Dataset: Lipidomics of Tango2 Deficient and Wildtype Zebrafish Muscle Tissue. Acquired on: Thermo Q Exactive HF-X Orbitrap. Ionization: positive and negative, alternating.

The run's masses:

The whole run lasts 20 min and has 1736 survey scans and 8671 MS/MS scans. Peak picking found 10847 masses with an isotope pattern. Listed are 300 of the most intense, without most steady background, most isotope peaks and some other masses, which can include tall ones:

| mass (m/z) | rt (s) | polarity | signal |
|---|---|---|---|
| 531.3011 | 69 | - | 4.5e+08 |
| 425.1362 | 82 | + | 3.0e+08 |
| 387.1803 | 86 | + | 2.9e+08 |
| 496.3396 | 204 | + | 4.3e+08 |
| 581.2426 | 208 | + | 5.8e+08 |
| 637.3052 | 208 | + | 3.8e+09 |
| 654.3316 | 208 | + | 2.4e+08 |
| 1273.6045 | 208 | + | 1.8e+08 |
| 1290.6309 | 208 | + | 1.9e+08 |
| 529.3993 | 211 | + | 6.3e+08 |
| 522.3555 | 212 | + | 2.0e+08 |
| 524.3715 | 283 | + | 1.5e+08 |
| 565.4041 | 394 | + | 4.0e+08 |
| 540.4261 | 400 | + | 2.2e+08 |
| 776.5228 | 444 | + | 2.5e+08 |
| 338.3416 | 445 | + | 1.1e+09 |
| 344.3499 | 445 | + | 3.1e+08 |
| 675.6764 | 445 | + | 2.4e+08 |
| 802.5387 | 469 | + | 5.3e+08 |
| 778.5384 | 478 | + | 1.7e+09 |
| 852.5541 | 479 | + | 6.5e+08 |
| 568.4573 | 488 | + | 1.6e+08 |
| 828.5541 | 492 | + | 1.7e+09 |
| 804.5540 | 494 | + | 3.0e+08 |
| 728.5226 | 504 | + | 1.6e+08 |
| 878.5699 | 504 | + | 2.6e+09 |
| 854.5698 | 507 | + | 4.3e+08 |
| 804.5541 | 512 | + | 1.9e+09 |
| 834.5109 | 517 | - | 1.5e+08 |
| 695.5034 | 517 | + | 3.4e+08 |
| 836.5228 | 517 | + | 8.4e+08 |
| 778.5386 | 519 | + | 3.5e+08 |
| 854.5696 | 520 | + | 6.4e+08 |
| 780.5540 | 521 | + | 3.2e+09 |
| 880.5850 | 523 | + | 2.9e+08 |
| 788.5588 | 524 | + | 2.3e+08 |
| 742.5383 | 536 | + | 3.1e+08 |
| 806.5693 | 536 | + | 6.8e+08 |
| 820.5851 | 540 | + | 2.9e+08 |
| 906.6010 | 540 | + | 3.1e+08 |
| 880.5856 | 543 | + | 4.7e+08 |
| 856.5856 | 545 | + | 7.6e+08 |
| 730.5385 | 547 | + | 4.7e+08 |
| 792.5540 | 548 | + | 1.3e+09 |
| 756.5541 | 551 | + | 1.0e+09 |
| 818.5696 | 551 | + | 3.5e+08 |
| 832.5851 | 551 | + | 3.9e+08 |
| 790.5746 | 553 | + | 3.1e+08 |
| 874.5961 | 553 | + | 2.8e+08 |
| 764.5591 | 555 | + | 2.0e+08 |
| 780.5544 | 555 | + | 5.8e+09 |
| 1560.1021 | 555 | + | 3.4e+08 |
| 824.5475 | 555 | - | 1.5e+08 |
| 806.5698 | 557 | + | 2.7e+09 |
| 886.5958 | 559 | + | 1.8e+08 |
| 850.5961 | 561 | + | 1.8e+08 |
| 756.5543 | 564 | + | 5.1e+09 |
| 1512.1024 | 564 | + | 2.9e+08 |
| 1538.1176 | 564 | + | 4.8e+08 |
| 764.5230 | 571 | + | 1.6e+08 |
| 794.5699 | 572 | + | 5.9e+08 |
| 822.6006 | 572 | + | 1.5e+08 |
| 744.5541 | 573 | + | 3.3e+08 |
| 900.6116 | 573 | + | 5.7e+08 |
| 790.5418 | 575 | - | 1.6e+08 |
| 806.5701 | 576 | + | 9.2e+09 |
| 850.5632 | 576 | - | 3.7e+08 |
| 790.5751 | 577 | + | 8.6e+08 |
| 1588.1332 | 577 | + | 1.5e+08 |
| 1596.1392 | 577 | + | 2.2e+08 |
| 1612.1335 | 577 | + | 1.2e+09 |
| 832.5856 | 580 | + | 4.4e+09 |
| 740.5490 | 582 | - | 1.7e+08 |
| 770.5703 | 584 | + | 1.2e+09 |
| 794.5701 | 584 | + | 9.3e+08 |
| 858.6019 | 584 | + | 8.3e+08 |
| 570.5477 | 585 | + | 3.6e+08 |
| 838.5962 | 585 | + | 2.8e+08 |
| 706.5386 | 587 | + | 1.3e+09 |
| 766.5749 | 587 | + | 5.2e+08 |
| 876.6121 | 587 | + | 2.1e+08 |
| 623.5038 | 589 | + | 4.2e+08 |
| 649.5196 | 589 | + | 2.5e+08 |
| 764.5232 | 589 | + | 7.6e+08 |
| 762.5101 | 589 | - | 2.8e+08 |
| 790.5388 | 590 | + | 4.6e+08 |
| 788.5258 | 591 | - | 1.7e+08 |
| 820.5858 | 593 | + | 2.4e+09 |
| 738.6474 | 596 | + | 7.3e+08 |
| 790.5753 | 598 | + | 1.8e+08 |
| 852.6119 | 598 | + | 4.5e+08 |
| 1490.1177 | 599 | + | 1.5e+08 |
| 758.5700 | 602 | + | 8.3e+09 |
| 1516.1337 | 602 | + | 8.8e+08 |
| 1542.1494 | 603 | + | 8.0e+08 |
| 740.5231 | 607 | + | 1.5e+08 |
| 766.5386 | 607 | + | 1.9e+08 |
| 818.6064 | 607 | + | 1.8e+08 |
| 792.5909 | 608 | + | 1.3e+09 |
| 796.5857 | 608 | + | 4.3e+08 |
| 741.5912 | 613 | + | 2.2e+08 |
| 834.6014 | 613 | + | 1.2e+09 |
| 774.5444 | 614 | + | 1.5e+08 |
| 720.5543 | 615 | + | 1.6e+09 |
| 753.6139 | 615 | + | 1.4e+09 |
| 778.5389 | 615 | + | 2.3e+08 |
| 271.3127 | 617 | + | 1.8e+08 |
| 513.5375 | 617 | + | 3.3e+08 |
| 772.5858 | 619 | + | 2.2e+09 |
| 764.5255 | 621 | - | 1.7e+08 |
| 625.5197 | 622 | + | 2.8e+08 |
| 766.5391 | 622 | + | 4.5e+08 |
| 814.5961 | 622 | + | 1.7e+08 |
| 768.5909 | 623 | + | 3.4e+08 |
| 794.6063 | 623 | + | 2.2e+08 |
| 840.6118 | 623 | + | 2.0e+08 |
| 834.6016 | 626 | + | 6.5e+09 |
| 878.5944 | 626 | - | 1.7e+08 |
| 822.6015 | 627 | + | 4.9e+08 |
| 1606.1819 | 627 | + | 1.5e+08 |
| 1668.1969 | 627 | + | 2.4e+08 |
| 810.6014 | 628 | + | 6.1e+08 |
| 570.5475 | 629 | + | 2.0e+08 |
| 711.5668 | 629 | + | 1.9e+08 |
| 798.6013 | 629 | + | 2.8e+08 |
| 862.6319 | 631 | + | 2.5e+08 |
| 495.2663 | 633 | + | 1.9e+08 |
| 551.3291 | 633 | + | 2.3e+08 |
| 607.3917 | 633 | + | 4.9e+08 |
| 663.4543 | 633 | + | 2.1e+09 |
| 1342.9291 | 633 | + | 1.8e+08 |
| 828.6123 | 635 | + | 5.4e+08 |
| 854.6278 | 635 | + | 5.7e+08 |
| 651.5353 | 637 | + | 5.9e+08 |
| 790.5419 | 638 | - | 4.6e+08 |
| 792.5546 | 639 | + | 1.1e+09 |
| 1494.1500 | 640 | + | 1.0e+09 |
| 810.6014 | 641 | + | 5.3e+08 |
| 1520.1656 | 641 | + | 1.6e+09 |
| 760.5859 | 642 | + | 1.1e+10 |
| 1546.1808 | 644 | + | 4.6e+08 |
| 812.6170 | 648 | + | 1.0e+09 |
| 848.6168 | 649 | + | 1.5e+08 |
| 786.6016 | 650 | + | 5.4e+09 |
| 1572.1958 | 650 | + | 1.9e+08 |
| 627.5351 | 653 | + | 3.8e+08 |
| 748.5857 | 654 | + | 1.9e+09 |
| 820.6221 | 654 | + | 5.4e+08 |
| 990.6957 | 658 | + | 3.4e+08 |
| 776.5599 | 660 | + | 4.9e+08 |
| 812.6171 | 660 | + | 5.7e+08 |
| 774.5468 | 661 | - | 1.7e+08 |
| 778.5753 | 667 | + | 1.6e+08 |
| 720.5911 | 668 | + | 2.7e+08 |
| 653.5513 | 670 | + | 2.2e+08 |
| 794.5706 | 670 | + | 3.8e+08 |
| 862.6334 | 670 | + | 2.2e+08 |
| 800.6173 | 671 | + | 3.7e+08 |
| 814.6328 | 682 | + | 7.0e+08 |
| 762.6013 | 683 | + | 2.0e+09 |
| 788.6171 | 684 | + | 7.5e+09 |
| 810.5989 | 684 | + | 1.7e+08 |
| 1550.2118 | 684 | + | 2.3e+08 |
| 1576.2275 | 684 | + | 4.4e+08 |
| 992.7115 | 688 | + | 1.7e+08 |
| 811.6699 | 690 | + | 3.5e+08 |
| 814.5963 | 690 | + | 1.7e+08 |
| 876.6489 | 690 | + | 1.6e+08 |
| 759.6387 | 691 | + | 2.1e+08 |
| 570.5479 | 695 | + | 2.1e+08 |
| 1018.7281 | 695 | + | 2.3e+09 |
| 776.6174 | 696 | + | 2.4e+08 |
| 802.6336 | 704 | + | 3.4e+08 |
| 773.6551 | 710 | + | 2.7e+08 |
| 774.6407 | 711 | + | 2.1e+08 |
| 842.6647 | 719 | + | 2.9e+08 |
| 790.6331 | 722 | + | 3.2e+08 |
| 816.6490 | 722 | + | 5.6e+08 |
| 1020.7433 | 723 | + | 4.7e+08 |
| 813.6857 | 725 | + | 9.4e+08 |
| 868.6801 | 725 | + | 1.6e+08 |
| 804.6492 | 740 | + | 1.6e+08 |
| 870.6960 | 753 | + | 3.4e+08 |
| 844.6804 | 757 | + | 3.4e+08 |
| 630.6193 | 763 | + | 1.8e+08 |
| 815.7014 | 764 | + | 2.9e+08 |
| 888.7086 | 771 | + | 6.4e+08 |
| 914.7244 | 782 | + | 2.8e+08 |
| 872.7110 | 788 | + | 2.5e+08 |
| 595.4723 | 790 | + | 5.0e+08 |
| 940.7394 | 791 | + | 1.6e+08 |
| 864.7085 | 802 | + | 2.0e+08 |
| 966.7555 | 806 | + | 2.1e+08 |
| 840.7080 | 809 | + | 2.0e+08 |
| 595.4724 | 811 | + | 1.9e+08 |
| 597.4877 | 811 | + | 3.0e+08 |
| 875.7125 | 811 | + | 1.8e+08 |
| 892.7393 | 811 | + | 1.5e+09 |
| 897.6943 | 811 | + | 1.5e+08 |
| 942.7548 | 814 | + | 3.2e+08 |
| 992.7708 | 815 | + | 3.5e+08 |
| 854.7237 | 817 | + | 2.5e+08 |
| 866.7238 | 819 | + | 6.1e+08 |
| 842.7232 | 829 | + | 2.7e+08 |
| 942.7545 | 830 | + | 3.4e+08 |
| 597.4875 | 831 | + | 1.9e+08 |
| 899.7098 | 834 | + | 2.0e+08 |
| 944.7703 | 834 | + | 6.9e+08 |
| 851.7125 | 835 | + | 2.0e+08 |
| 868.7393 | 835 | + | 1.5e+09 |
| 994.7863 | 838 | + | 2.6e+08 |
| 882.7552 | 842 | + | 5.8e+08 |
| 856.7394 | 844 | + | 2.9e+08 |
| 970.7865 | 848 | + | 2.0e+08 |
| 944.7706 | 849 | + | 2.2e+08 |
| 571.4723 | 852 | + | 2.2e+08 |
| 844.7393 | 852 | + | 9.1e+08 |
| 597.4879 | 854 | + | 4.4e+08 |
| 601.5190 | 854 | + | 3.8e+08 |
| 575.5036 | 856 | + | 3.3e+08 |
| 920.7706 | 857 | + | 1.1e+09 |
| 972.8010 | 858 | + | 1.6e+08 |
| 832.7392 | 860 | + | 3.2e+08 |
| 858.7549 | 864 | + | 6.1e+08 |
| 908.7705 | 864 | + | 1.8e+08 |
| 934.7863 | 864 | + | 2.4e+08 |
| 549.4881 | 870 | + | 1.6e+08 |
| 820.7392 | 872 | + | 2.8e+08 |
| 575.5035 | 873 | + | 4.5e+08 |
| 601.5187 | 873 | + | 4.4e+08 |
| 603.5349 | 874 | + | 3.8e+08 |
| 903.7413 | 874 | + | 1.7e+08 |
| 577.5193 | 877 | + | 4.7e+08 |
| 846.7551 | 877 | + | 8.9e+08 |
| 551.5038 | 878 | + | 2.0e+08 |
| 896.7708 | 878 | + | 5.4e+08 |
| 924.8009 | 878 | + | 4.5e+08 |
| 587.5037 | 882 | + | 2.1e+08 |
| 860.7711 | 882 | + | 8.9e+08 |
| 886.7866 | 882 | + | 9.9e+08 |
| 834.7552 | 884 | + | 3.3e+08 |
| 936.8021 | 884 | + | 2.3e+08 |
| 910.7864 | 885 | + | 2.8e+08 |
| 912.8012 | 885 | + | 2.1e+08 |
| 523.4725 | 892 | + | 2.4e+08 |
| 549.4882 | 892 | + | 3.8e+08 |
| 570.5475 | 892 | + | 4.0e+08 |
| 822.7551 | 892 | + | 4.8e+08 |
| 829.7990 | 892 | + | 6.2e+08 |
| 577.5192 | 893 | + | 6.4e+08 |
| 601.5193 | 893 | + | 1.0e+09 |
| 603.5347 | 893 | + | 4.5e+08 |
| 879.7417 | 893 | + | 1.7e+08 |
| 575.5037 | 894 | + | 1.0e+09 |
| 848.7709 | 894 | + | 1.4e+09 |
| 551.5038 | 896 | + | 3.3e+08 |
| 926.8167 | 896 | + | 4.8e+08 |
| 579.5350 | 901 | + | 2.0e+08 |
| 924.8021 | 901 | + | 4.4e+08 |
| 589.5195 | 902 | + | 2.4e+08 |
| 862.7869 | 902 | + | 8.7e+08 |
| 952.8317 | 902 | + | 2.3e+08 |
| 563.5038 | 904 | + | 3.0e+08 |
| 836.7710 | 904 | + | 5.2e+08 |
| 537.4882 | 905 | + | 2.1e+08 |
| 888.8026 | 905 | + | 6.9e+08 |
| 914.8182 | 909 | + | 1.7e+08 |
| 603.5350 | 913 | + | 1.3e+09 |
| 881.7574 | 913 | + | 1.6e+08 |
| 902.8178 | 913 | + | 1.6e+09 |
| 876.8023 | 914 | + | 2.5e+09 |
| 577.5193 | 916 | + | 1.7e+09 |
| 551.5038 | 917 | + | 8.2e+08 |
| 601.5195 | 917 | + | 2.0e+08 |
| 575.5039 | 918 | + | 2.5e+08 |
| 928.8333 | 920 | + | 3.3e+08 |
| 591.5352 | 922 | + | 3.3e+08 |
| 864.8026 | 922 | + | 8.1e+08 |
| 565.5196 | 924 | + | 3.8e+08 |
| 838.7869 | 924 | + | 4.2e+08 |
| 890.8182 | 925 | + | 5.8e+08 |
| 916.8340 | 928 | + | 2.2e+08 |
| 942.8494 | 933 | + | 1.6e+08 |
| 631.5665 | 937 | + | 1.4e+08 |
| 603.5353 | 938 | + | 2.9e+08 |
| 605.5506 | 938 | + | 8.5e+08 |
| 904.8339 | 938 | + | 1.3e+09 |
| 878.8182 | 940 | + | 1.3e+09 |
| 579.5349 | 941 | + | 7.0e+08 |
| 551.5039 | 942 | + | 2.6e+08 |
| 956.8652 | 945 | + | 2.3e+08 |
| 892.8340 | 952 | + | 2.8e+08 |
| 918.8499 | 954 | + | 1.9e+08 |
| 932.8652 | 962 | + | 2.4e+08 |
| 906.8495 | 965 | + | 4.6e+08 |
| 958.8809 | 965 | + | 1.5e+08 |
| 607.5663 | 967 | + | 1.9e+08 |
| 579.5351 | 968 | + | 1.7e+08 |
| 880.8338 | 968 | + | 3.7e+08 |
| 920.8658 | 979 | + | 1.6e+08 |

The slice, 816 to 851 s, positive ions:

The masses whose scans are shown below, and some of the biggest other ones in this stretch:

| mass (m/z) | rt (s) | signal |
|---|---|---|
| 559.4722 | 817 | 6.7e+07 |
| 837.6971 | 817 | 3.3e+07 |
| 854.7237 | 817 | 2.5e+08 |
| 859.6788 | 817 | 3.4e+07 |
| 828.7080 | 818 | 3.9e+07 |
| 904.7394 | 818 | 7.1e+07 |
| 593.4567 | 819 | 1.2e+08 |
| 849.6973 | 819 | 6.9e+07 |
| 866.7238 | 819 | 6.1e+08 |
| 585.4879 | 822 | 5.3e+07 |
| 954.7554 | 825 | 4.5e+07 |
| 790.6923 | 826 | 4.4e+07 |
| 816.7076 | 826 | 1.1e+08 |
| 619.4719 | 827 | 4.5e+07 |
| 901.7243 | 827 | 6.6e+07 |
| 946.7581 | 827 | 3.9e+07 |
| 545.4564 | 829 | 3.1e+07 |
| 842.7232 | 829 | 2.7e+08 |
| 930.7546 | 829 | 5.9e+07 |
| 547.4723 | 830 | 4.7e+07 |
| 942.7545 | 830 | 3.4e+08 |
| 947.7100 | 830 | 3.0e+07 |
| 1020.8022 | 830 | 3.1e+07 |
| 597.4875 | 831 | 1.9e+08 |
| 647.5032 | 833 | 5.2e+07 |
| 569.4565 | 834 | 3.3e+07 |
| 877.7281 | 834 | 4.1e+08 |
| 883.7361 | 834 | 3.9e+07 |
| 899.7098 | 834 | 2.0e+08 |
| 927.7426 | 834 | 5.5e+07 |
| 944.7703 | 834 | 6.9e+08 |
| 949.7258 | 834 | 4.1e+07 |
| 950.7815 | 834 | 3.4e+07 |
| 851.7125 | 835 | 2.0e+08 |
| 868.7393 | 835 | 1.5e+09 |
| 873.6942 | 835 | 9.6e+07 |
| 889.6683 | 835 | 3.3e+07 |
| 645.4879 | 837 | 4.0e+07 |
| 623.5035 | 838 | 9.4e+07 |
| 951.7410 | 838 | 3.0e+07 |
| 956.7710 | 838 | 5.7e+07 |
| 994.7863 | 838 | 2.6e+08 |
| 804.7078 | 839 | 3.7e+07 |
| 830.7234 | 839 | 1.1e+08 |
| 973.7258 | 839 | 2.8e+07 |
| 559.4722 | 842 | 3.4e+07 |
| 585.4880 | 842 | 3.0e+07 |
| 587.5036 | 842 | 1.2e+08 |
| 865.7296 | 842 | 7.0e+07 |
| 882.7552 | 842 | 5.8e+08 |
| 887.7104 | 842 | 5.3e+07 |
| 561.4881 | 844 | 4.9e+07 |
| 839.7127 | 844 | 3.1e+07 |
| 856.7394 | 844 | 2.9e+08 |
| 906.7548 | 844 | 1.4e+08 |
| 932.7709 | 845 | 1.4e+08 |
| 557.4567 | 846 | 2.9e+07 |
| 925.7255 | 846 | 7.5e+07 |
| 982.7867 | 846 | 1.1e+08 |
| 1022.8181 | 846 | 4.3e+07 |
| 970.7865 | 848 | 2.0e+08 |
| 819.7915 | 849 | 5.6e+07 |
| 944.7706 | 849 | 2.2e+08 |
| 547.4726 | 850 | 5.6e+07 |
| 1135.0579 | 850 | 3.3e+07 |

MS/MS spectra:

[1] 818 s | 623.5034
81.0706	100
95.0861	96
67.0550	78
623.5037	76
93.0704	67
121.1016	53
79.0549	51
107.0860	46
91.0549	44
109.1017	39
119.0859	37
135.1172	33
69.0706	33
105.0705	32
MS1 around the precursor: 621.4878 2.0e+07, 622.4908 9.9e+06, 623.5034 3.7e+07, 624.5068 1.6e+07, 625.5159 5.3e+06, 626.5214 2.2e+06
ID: Tentative composition C41H67O4+.
Peak formulas, by exact mass:
67.0550: C5H7+
69.0706: C5H9+
79.0549: C6H7+
81.0706: C6H9+
91.0549: C7H7+
93.0704: C7H9+
95.0861: C7H11+
105.0705: C8H9+
107.0860: C8H11+
109.1017: C8H13+
119.0859: C9H11+
121.1016: C9H13+
135.1172: C10H15+
623.5037: C41H67O4+ (precursor)

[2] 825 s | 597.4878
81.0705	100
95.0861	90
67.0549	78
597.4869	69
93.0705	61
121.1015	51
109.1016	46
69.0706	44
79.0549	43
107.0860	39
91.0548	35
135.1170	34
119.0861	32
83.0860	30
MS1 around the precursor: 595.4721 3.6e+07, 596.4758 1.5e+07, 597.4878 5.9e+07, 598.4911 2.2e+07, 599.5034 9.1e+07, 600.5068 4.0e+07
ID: Tentative composition C39H65O4+.
Peak formulas, by exact mass:
67.0549: C5H7+
69.0706: C5H9+
79.0549: C6H7+
81.0705: C6H9+
83.0860: C6H11+
91.0548: C7H7+
93.0705: C7H9+
95.0861: C7H11+
107.0860: C8H11+
109.1016: C8H13+
119.0861: C9H11+
121.1015: C9H13+
135.1170: C10H15+
597.4869: C39H65O4+ (precursor)

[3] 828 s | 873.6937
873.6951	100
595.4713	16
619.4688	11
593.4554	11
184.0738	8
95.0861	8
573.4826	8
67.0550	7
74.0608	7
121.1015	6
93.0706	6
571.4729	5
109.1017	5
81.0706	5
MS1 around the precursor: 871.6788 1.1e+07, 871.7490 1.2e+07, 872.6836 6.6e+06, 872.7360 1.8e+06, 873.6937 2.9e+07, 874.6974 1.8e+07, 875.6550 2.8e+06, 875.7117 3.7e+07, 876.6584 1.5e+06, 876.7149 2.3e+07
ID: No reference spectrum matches. Formula: undetermined. Low-mass fragments fit 121.1015 C9H13+, 109.1017 C8H13+, 95.0861 C7H11+, 93.0706 C7H9+, 81.0706 C6H9+, 74.0608 C3H8NO+, 67.0550 C5H7+.

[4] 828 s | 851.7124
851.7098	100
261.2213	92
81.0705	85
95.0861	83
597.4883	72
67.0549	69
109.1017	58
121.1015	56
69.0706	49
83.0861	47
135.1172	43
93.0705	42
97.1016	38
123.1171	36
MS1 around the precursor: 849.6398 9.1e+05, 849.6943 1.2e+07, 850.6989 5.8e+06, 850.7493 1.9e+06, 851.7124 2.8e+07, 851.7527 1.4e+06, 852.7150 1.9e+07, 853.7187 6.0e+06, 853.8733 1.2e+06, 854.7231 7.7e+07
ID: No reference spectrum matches. Formula: undetermined. Low-mass fragments fit 135.1172 C10H15+, 123.1171 C9H15+, 121.1015 C9H13+, 109.1017 C8H13+, 97.1016 C7H13+, 95.0861 C7H11+, 93.0705 C7H9+, 83.0861 C6H11+, 81.0705 C6H9+, 69.0706 C5H9+, 67.0549 C5H7+.

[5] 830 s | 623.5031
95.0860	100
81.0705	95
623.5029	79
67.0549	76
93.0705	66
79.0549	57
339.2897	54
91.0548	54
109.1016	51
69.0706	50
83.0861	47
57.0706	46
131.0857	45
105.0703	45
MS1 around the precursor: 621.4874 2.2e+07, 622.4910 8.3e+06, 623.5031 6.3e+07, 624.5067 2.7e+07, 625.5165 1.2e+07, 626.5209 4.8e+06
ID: Tentative composition C41H67O4+.
Peak formulas, by exact mass:
57.0706: C4H9+
67.0549: C5H7+
69.0706: C5H9+
79.0549: C6H7+
81.0705: C6H9+
83.0861: C6H11+
91.0548: C7H7+
93.0705: C7H9+
95.0860: C7H11+
105.0703: C8H9+
109.1016: C8H13+
131.0857: C10H11+
339.2897: C21H39O3+
623.5029: C41H67O4+ (precursor)

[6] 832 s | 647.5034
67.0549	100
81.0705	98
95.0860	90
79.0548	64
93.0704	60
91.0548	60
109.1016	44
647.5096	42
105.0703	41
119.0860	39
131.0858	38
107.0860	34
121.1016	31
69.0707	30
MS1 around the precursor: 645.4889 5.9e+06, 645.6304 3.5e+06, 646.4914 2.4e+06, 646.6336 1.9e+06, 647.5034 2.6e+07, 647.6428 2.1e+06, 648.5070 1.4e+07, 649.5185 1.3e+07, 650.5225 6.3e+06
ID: Likely formula C43H68O5 ([M+H-H2O]+, ion C43H67O4+). (p = 0.88).
Peak formulas, by exact mass:
67.0549: C5H7+
69.0707: C5H9+
79.0548: C6H7+
81.0705: C6H9+
91.0548: C7H7+
93.0704: C7H9+
95.0860: C7H11+
105.0703: C8H9+
107.0860: C8H11+
109.1016: C8H13+
119.0860: C9H11+
121.1016: C9H13+
131.0858: C10H11+
647.5096: C43H67O4+ (precursor)

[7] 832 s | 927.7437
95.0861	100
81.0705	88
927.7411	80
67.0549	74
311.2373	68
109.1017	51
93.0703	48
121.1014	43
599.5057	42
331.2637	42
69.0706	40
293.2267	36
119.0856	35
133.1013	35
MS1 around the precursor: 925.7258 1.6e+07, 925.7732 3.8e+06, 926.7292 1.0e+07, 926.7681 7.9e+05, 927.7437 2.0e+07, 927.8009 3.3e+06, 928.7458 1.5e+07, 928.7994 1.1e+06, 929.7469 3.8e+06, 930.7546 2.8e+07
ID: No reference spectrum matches. Formula: undetermined. Low-mass fragments fit 133.1013 C10H13+, 121.1014 C9H13+, 119.0856 C9H11+, 109.1017 C8H13+, 95.0861 C7H11+, 93.0703 C7H9+, 81.0705 C6H9+, 69.0706 C5H9+, 67.0549 C5H7+.

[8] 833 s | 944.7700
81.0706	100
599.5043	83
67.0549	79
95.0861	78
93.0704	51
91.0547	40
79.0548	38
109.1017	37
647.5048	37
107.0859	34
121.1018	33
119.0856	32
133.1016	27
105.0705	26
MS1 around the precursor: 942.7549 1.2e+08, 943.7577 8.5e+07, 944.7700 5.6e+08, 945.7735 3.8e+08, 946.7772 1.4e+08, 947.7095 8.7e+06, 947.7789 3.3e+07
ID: triacylglycerol; TG 58:10; C61H98O6; [M+NH4]+.
Peak formulas, by exact mass:
67.0549: C5H7+
79.0548: C6H7+
81.0706: C6H9+
91.0547: C7H7+
93.0704: C7H9+
95.0861: C7H11+
105.0705: C8H9+
107.0859: C8H11+
109.1017: C8H13+
119.0856: C9H11+
121.1018: C9H13+
133.1016: C10H13+
599.5043: C39H67O4+
647.5048: C43H67O4+

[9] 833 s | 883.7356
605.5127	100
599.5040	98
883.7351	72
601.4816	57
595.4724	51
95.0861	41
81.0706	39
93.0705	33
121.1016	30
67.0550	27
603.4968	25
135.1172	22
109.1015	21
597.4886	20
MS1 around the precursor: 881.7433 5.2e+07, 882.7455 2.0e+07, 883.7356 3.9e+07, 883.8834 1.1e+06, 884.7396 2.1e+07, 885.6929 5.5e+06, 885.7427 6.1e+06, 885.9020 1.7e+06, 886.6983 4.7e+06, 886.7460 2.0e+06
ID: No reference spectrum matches. Formula: undetermined. Low-mass fragments fit 135.1172 C10H15+, 121.1016 C9H13+, 109.1015 C8H13+, 95.0861 C7H11+, 93.0705 C7H9+, 81.0706 C6H9+, 67.0550 C5H7+.

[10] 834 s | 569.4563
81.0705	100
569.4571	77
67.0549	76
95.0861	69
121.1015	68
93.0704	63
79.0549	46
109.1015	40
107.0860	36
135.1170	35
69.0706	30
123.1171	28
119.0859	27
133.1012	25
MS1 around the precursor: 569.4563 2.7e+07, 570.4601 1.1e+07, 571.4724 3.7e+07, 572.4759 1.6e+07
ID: Tentative composition C37H61O4+.
Peak formulas, by exact mass:
67.0549: C5H7+
69.0706: C5H9+
79.0549: C6H7+
81.0705: C6H9+
93.0704: C7H9+
95.0861: C7H11+
107.0860: C8H11+
109.1015: C8H13+
119.0859: C9H11+
121.1015: C9H13+
123.1171: C9H15+
133.1012: C10H13+
135.1170: C10H15+
569.4571: C37H61O4+ (precursor)

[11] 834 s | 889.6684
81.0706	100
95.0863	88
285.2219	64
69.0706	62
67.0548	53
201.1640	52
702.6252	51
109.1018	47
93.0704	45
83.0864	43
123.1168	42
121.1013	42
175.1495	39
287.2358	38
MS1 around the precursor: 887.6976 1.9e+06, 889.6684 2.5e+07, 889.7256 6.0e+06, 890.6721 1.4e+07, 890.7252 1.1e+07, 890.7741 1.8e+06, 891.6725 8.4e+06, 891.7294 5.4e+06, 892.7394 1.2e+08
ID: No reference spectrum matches. Formula: undetermined. Low-mass fragments fit 123.1168 C9H15+, 121.1013 C9H13+, 109.1018 C8H13+, 95.0863 C7H11+, 93.0704 C7H9+, 83.0864 C6H11+, 81.0706 C6H9+, 69.0706 C5H9+, 67.0548 C5H7+.

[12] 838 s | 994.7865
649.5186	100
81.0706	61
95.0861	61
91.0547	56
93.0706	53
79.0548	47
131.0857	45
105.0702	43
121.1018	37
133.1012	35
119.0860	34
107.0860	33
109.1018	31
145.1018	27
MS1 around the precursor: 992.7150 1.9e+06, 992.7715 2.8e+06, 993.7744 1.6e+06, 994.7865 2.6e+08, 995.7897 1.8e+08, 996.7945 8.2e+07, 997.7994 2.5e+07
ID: triacylglycerol; TG 62:13; C65H100O6; [M+NH4]+. Only the total of carbons and double bonds is known.
Peak formulas, by exact mass:
79.0548: C6H7+
81.0706: C6H9+
91.0547: C7H7+
93.0706: C7H9+
95.0861: C7H11+
105.0702: C8H9+
107.0860: C8H11+
109.1018: C8H13+
119.0860: C9H11+
121.1018: C9H13+
131.0857: C10H11+
133.1012: C10H13+
145.1018: C11H13+

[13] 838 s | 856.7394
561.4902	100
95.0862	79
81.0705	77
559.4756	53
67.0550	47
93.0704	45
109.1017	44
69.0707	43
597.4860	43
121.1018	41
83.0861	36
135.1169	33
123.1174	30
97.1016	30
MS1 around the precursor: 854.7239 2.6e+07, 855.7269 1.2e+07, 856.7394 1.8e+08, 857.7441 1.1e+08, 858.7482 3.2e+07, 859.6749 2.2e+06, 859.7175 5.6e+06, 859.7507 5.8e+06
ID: [M+NH4]+ of TG 51:5, C54H94O6 (rule-based lipid annotation). Sum composition; the individual chains are not resolved.
Peak formulas, by exact mass:
67.0550: C5H7+
69.0707: C5H9+
81.0705: C6H9+
83.0861: C6H11+
93.0704: C7H9+
95.0862: C7H11+
97.1016: C7H13+
109.1017: C8H13+
121.1018: C9H13+
123.1174: C9H15+
135.1169: C10H15+
559.4756: C36H63O4+
561.4902: C36H65O4+

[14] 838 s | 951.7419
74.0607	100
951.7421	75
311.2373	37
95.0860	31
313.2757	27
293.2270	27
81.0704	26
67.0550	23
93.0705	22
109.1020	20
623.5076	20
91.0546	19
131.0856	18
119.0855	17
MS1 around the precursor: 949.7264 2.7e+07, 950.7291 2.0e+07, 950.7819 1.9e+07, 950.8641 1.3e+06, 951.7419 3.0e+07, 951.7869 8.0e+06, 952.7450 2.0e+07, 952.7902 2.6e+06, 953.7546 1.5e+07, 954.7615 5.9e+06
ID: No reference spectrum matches. Formula: undetermined. Low-mass fragments fit 131.0856 C10H11+, 119.0855 C9H11+, 109.1020 C8H13+, 95.0860 C7H11+, 93.0705 C7H9+, 91.0546 C7H7+, 81.0704 C6H9+, 74.0607 C3H8NO+, 67.0550 C5H7+.

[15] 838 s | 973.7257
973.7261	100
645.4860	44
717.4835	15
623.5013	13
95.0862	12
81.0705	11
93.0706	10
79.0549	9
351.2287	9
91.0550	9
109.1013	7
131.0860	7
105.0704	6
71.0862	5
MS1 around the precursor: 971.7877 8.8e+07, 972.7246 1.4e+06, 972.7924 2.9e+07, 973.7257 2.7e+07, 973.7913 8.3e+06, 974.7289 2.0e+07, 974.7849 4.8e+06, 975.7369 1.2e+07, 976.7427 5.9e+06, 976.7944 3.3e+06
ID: Tentative composition C63H98NaO6+.
Peak formulas, by exact mass:
71.0862: C5H11+
79.0549: C6H7+
81.0705: C6H9+
91.0550: C7H7+
93.0706: C7H9+
95.0862: C7H11+
105.0704: C8H9+
109.1013: C8H13+
131.0860: C10H11+
623.5013: C39H68NaO4+
645.4860: C41H66NaO4+
973.7261: C63H98NaO6+ (precursor)

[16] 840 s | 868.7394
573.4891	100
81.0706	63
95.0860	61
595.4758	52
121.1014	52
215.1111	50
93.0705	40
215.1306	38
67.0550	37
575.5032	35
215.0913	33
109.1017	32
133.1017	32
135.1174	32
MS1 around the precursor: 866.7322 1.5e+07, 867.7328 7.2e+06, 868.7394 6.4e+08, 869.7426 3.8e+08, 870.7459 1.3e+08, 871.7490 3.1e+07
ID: Ion formula C55H98NO6+; adduct and structure open. (p = 1.00). Class: Glycerolipids.
Peak formulas, by exact mass:
67.0550: C5H7+
81.0706: C6H9+
93.0705: C7H9+
95.0860: C7H11+
109.1017: C8H13+
121.1014: C9H13+
133.1017: C10H13+
135.1174: C10H15+
215.0913: C10H15O5+
215.1306: C14H17NO+•
573.4891: C37H65O4+
575.5032: C37H67O4+
595.4758: C39H63O4+

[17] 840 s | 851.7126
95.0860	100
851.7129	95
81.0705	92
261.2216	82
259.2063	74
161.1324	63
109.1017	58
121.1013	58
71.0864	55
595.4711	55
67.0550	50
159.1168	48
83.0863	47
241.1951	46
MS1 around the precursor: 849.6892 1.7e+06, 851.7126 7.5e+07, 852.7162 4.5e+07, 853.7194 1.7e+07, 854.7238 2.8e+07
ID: Elutes with scan 16, and together they fit one molecule, C55H94O6, as [M+NH4]+ there and [M+H]+ here. The ion is then C55H95O6+.
Peak formulas, by exact mass:
67.0550: C5H7+
71.0864: C5H11+
81.0705: C6H9+
83.0863: C6H11+
95.0860: C7H11+
109.1017: C8H13+
121.1013: C9H13+
159.1168: C12H15+
161.1324: C12H17+
241.1951: C18H25+
259.2063: C18H27O+
261.2216: C18H29O+
851.7129: C55H95O6+ (precursor)

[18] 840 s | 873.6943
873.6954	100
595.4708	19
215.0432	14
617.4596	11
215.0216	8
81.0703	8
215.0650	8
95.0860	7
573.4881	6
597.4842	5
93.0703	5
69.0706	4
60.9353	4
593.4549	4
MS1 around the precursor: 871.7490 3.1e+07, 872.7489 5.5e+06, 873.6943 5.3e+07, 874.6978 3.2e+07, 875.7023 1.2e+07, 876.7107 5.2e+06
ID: Appears at about the same time as scan 16, and together they fit one molecule, C55H94O6, as [M+NH4]+ there and [M+Na]+ here. So this ion is probably C55H94NaO6+.
Peak formulas, by exact mass:
69.0706: C5H9+
81.0703: C6H9+
93.0703: C7H9+
95.0860: C7H11+
593.4549: C37H62NaO4+
595.4708: C37H64NaO4+
873.6954: C55H94NaO6+ (precursor)

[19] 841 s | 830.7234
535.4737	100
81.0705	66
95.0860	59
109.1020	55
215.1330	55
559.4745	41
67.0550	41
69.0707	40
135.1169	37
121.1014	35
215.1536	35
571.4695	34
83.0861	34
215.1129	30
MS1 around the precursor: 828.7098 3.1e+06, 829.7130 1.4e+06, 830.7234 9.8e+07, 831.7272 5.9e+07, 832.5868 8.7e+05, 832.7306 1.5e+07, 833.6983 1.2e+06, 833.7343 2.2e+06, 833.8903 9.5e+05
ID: Lipid: TG 49:4 (C52H92O6, [M+NH4]+). Only the total of carbons and double bonds is known.
Peak formulas, by exact mass:
67.0550: C5H7+
69.0707: C5H9+
81.0705: C6H9+
83.0861: C6H11+
95.0860: C7H11+
109.1020: C8H13+
121.1014: C9H13+
135.1169: C10H15+
535.4737: C34H63O4+
559.4745: C36H63O4+

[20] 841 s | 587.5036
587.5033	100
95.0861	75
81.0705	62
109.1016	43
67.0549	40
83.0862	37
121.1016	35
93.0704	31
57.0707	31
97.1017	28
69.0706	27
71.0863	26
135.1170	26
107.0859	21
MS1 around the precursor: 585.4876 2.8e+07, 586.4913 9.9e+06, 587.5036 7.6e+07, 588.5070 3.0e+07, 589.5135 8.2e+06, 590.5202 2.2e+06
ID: Ion formula C38H67O4+; adduct and structure open. (p = 0.97). Class: Glycerolipids.
Peak formulas, by exact mass:
57.0707: C4H9+
67.0549: C5H7+
69.0706: C5H9+
71.0863: C5H11+
81.0705: C6H9+
83.0862: C6H11+
93.0704: C7H9+
95.0861: C7H11+
97.1017: C7H13+
107.0859: C8H11+
109.1016: C8H13+
121.1016: C9H13+
135.1170: C10H15+
587.5033: C38H67O4+ (precursor)

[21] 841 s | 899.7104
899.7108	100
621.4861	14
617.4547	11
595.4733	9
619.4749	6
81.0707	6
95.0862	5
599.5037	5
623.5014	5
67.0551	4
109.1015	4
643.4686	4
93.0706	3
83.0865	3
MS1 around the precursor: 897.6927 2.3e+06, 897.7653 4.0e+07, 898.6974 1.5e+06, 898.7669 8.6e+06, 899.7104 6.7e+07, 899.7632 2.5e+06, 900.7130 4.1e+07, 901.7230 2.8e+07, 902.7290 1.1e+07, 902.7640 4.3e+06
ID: Tentative composition C57H96NaO6+.
Peak formulas, by exact mass:
67.0551: C5H7+
81.0707: C6H9+
83.0865: C6H11+
93.0706: C7H9+
95.0862: C7H11+
109.1015: C8H13+
617.4547: C39H62NaO4+
619.4749: C41H63O4+
621.4861: C39H66NaO4+
623.5014: C39H68NaO4+
899.7108: C57H96NaO6+ (precursor)

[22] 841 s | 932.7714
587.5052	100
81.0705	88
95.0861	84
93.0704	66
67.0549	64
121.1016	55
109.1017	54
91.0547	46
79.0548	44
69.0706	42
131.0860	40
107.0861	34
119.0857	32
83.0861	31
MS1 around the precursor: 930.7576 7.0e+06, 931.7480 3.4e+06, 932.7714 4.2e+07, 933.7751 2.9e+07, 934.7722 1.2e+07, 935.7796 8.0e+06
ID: Likely formula C60H98O6 ([M+NH4]+, ion C60H102NO6+). (p = 0.98). Class: Glycerolipids.
Peak formulas, by exact mass:
67.0549: C5H7+
69.0706: C5H9+
79.0548: C6H7+
81.0705: C6H9+
83.0861: C6H11+
91.0547: C7H7+
93.0704: C7H9+
95.0861: C7H11+
107.0861: C8H11+
109.1017: C8H13+
119.0857: C9H11+
121.1016: C9H13+
131.0860: C10H11+
587.5052: C38H67O4+

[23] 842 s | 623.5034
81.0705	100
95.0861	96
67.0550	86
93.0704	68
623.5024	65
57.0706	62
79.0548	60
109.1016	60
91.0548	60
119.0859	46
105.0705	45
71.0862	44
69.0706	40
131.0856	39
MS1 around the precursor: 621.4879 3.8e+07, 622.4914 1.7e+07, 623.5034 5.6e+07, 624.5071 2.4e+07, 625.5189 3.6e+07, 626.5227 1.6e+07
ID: Tentative composition C41H67O4+.
Peak formulas, by exact mass:
57.0706: C4H9+
67.0550: C5H7+
69.0706: C5H9+
71.0862: C5H11+
79.0548: C6H7+
81.0705: C6H9+
91.0548: C7H7+
93.0704: C7H9+
95.0861: C7H11+
105.0705: C8H9+
109.1016: C8H13+
119.0859: C9H11+
131.0856: C10H11+
623.5024: C41H67O4+ (precursor)

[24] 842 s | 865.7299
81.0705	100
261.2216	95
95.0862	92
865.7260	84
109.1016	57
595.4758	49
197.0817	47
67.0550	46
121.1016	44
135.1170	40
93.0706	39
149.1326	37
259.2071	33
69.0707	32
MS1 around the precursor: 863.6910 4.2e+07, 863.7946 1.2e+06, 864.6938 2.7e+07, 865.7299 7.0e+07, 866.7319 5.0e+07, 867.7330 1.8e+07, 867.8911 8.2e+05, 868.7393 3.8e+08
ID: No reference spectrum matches. Formula: undetermined. Low-mass fragments fit 149.1326 C11H17+, 135.1170 C10H15+, 121.1016 C9H13+, 109.1016 C8H13+, 95.0862 C7H11+, 93.0706 C7H9+, 81.0705 C6H9+, 69.0707 C5H9+, 67.0550 C5H7+.

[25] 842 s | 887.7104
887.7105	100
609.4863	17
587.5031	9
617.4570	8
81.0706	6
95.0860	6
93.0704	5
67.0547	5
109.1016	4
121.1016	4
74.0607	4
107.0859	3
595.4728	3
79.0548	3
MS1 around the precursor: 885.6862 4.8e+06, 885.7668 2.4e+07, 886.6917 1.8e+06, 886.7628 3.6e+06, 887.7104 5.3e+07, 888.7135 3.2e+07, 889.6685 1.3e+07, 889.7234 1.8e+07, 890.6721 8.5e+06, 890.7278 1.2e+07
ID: Tentative composition C56H96NaO6+.
Peak formulas, by exact mass:
67.0547: C5H7+
79.0548: C6H7+
81.0706: C6H9+
93.0704: C7H9+
95.0860: C7H11+
107.0859: C8H11+
109.1016: C8H13+
121.1016: C9H13+
609.4863: C38H66NaO4+
617.4570: C39H62NaO4+
887.7105: C56H96NaO6+ (precursor)

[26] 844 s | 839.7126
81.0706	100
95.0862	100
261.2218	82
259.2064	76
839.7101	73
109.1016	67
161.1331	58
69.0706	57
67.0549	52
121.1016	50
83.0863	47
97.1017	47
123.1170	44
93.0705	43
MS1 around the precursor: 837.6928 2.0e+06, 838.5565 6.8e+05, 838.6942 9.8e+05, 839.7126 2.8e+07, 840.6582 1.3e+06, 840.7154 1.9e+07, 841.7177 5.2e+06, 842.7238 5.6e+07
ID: Elutes with scan 13, and the two masses fit one molecule, C54H94O6, as [M+NH4]+ there and [M+H]+ here. Without that clue: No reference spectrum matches. Formula: undetermined. Low-mass fragments fit 161.1331 C12H17+, 123.1170 C9H15+, 121.1016 C9H13+, 109.1016 C8H13+, 97.1017 C7H13+, 95.0862 C7H11+, 93.0705 C7H9+, 83.0863 C6H11+, 81.0706 C6H9+, 69.0706 C5H9+, 67.0549 C5H7+.

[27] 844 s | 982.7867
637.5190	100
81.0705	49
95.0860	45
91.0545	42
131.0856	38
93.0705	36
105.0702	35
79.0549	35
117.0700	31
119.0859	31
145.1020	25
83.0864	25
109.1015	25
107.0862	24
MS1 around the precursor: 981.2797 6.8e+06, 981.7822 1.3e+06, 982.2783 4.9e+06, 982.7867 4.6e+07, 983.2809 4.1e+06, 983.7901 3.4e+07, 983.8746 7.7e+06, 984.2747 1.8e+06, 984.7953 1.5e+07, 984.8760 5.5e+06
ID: Likely formula C64H100O6 ([M+NH4]+, ion C64H104NO6+). (p = 0.96). Class: Glycerolipids.
Peak formulas, by exact mass:
79.0549: C6H7+
81.0705: C6H9+
83.0864: C6H11+
91.0545: C7H7+
93.0705: C7H9+
95.0860: C7H11+
105.0702: C8H9+
107.0862: C8H11+
109.1015: C8H13+
117.0700: C9H9+
119.0859: C9H11+
131.0856: C10H11+
145.1020: C11H13+
637.5190: C42H69O4+

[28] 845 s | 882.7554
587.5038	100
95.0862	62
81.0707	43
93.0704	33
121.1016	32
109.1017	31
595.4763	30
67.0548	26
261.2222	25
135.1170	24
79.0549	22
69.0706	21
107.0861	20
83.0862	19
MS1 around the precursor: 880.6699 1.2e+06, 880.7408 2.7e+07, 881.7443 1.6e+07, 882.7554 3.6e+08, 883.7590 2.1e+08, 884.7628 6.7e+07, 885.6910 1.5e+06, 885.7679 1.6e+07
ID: Appears at about the same time as scan 25, and together they fit one molecule, C56H96O6, as [M+Na]+ there and [M+NH4]+ here. Level 3: TG 53:6 | C56H96O6 | [M+NH4]+. Only the total of carbons and double bonds is known.
Peak formulas, by exact mass:
67.0548: C5H7+
69.0706: C5H9+
79.0549: C6H7+
81.0707: C6H9+
83.0862: C6H11+
93.0704: C7H9+
95.0862: C7H11+
107.0861: C8H11+
109.1017: C8H13+
121.1016: C9H13+
135.1170: C10H15+
261.2222: C18H29O+
587.5038: C38H67O4+
595.4763: C39H63O4+

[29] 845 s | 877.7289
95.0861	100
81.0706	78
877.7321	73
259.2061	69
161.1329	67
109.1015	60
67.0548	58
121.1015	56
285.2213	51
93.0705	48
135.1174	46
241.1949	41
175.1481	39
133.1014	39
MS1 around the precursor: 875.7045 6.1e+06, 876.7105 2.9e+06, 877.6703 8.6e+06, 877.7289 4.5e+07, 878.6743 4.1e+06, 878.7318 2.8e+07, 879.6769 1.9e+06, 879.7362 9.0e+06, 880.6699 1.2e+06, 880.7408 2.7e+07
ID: Likely formula C57H96O6 ([M+H]+, ion C57H97O6+). (p = 0.89). Class: Glycerolipids.
Peak formulas, by exact mass:
67.0548: C5H7+
81.0706: C6H9+
93.0705: C7H9+
95.0861: C7H11+
109.1015: C8H13+
121.1015: C9H13+
133.1014: C10H13+
135.1174: C10H15+
161.1329: C12H17+
175.1481: C13H19+
259.2061: C18H27O+
285.2213: C20H29O+
877.7321: C57H97O6+ (precursor)

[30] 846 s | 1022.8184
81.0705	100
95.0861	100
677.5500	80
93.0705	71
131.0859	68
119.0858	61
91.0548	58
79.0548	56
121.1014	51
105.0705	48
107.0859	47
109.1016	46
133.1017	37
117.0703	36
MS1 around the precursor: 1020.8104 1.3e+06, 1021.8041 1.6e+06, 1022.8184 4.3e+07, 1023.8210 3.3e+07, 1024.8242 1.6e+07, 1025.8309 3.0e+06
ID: Tentative composition C67H108NO6+.
Peak formulas, by exact mass:
79.0548: C6H7+
81.0705: C6H9+
91.0548: C7H7+
93.0705: C7H9+
95.0861: C7H11+
105.0705: C8H9+
107.0859: C8H11+
109.1016: C8H13+
117.0703: C9H9+
119.0858: C9H11+
121.1014: C9H13+
131.0859: C10H11+
133.1017: C10H13+
677.5500: C45H73O4+

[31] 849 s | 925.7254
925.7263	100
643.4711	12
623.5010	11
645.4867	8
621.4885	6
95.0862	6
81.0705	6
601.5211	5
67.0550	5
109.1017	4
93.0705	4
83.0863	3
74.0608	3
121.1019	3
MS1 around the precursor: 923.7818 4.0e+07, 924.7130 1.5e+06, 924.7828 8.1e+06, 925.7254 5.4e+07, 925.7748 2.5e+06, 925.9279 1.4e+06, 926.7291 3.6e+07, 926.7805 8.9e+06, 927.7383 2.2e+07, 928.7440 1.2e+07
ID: Tentative composition C59H98NaO6+.
Peak formulas, by exact mass:
67.0550: C5H7+
81.0705: C6H9+
83.0863: C6H11+
93.0705: C7H9+
95.0862: C7H11+
109.1017: C8H13+
121.1019: C9H13+
623.5010: C39H68NaO4+
643.4711: C41H64NaO4+
645.4867: C41H66NaO4+
925.7263: C59H98NaO6+ (precursor)

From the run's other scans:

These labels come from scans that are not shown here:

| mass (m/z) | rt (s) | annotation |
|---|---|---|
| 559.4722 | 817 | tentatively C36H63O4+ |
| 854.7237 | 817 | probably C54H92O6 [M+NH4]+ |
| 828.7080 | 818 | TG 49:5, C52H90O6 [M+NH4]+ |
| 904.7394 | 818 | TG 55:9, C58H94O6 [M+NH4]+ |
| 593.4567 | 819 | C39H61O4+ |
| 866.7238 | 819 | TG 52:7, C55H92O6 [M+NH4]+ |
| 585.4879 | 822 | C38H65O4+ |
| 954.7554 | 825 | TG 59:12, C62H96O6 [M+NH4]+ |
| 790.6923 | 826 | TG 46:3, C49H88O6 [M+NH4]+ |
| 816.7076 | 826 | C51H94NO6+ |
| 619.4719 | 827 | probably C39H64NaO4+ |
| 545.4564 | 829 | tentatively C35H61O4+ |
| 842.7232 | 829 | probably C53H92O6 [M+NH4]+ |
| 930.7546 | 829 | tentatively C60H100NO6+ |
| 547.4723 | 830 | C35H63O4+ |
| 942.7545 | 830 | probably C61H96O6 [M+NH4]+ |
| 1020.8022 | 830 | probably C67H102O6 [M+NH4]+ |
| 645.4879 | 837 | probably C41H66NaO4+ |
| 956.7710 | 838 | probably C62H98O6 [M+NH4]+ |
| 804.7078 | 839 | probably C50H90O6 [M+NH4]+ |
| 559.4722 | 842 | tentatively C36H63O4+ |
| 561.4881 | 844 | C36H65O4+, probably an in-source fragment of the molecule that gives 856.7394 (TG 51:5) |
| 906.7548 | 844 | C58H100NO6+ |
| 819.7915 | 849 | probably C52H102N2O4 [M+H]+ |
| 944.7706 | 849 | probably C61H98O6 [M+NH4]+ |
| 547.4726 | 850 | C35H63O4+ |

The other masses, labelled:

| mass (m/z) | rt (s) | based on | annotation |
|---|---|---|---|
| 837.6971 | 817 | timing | probably [M+H]+ of the molecule that gives 854.7237 (C54H92O6) |
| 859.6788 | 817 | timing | probably [M+Na]+ of the molecule that gives 854.7237 (C54H92O6) |
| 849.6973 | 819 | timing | probably [M+H]+ of the molecule that gives 866.7238 (TG 52:7) |
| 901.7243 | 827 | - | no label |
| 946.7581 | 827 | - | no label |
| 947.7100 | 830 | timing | probably [M+Na]+ of the molecule that gives 942.7545 (C61H96O6) |
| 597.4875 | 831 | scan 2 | tentatively C39H65O4+ |
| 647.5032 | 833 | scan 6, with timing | C43H67O4+, probably an in-source fragment of the molecule that gives 944.7703 (TG 58:10) |
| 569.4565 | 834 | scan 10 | tentatively C37H61O4+ |
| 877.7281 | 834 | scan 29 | probably C57H96O6 [M+H]+ |
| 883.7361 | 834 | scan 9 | no label |
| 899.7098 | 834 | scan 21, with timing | probably [M+Na]+ of the molecule that gives 877.7281 (C57H96O6) |
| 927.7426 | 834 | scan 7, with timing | probably [M+H]+ of the molecule that gives 944.7703 (TG 58:10) |
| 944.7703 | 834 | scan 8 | TG 58:10, C61H98O6 [M+NH4]+ |
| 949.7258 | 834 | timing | probably [M+Na]+ of the molecule that gives 944.7703 (TG 58:10) |
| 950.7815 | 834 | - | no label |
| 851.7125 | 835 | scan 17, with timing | probably [M+H]+ of the molecule that gives 868.7393 (C55H94O6) |
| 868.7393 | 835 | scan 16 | C55H98NO6+, which with 851.7125, 873.6942 and 889.6683 fits [M+NH4]+ of C55H94O6 |
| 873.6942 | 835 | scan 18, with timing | probably [M+Na]+ of the molecule that gives 868.7393 (C55H94O6) |
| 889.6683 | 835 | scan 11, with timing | probably [M+K]+ of the molecule that gives 868.7393 (C55H94O6) |
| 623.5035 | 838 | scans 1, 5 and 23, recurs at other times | tentatively C41H67O4+ (perhaps background, or a peak's tail) |
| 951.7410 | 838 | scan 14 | no label |
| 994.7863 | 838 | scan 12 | TG 62:13, C65H100O6 [M+NH4]+ |
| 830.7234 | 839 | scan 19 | TG 49:4, C52H92O6 [M+NH4]+ |
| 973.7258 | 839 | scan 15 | tentatively C63H98NaO6+ |
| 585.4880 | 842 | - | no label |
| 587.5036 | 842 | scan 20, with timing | C38H67O4+, probably an in-source fragment of the molecule that gives 882.7552 (TG 53:6) |
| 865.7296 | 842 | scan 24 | no label |
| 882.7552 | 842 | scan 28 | TG 53:6, C56H96O6 [M+NH4]+ |
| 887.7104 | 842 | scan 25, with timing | probably [M+Na]+ of the molecule that gives 882.7552 (TG 53:6) |
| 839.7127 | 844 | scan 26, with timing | probably [M+H]+ of the molecule that gives 856.7394 (TG 51:5) |
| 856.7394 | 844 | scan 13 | TG 51:5, C54H94O6 [M+NH4]+ |
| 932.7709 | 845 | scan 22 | probably C60H98O6 [M+NH4]+ |
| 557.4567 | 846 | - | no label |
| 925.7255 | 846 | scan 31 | tentatively C59H98NaO6+ |
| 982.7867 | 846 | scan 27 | probably C64H100O6 [M+NH4]+ |
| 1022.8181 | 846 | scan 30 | tentatively C67H108NO6+ |
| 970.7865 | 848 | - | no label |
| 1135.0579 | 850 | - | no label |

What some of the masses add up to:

- At 817 s, 3 masses probably come from one molecule, C54H92O6: 854.7237 [M+NH4]+, 837.6971 [M+H]+ and 859.6788 [M+Na]+.
- At 819 s, 2 masses probably come from one molecule, TG 52:7 (C55H92O6): 866.7238 [M+NH4]+ and 849.6973 [M+H]+.
- At 830 s, 2 masses probably come from one molecule, C61H96O6: 942.7545 [M+NH4]+ and 947.7100 [M+Na]+.
- At 834 s, 4 masses probably come from one molecule, TG 58:10 (C61H98O6): 944.7703 [M+NH4]+, 927.7426 [M+H]+, 949.7258 [M+Na]+ and 647.5032 fragment.
- At 834 s, 2 masses probably come from one molecule, C57H96O6: 877.7281 [M+H]+ and 899.7098 [M+Na]+.
- At 835 s, 4 masses probably come from one molecule, C55H94O6: 868.7393 [M+NH4]+, 851.7125 [M+H]+, 873.6942 [M+Na]+ and 889.6683 [M+K]+.
- At 842 s, 3 masses probably come from one molecule, TG 53:6 (C56H96O6): 882.7552 [M+NH4]+, 887.7104 [M+Na]+ and 587.5036 fragment.
- At 844 s, 3 masses probably come from one molecule, TG 51:5 (C54H94O6): 856.7394 [M+NH4]+, 839.7127 [M+H]+ and 561.4881 fragment.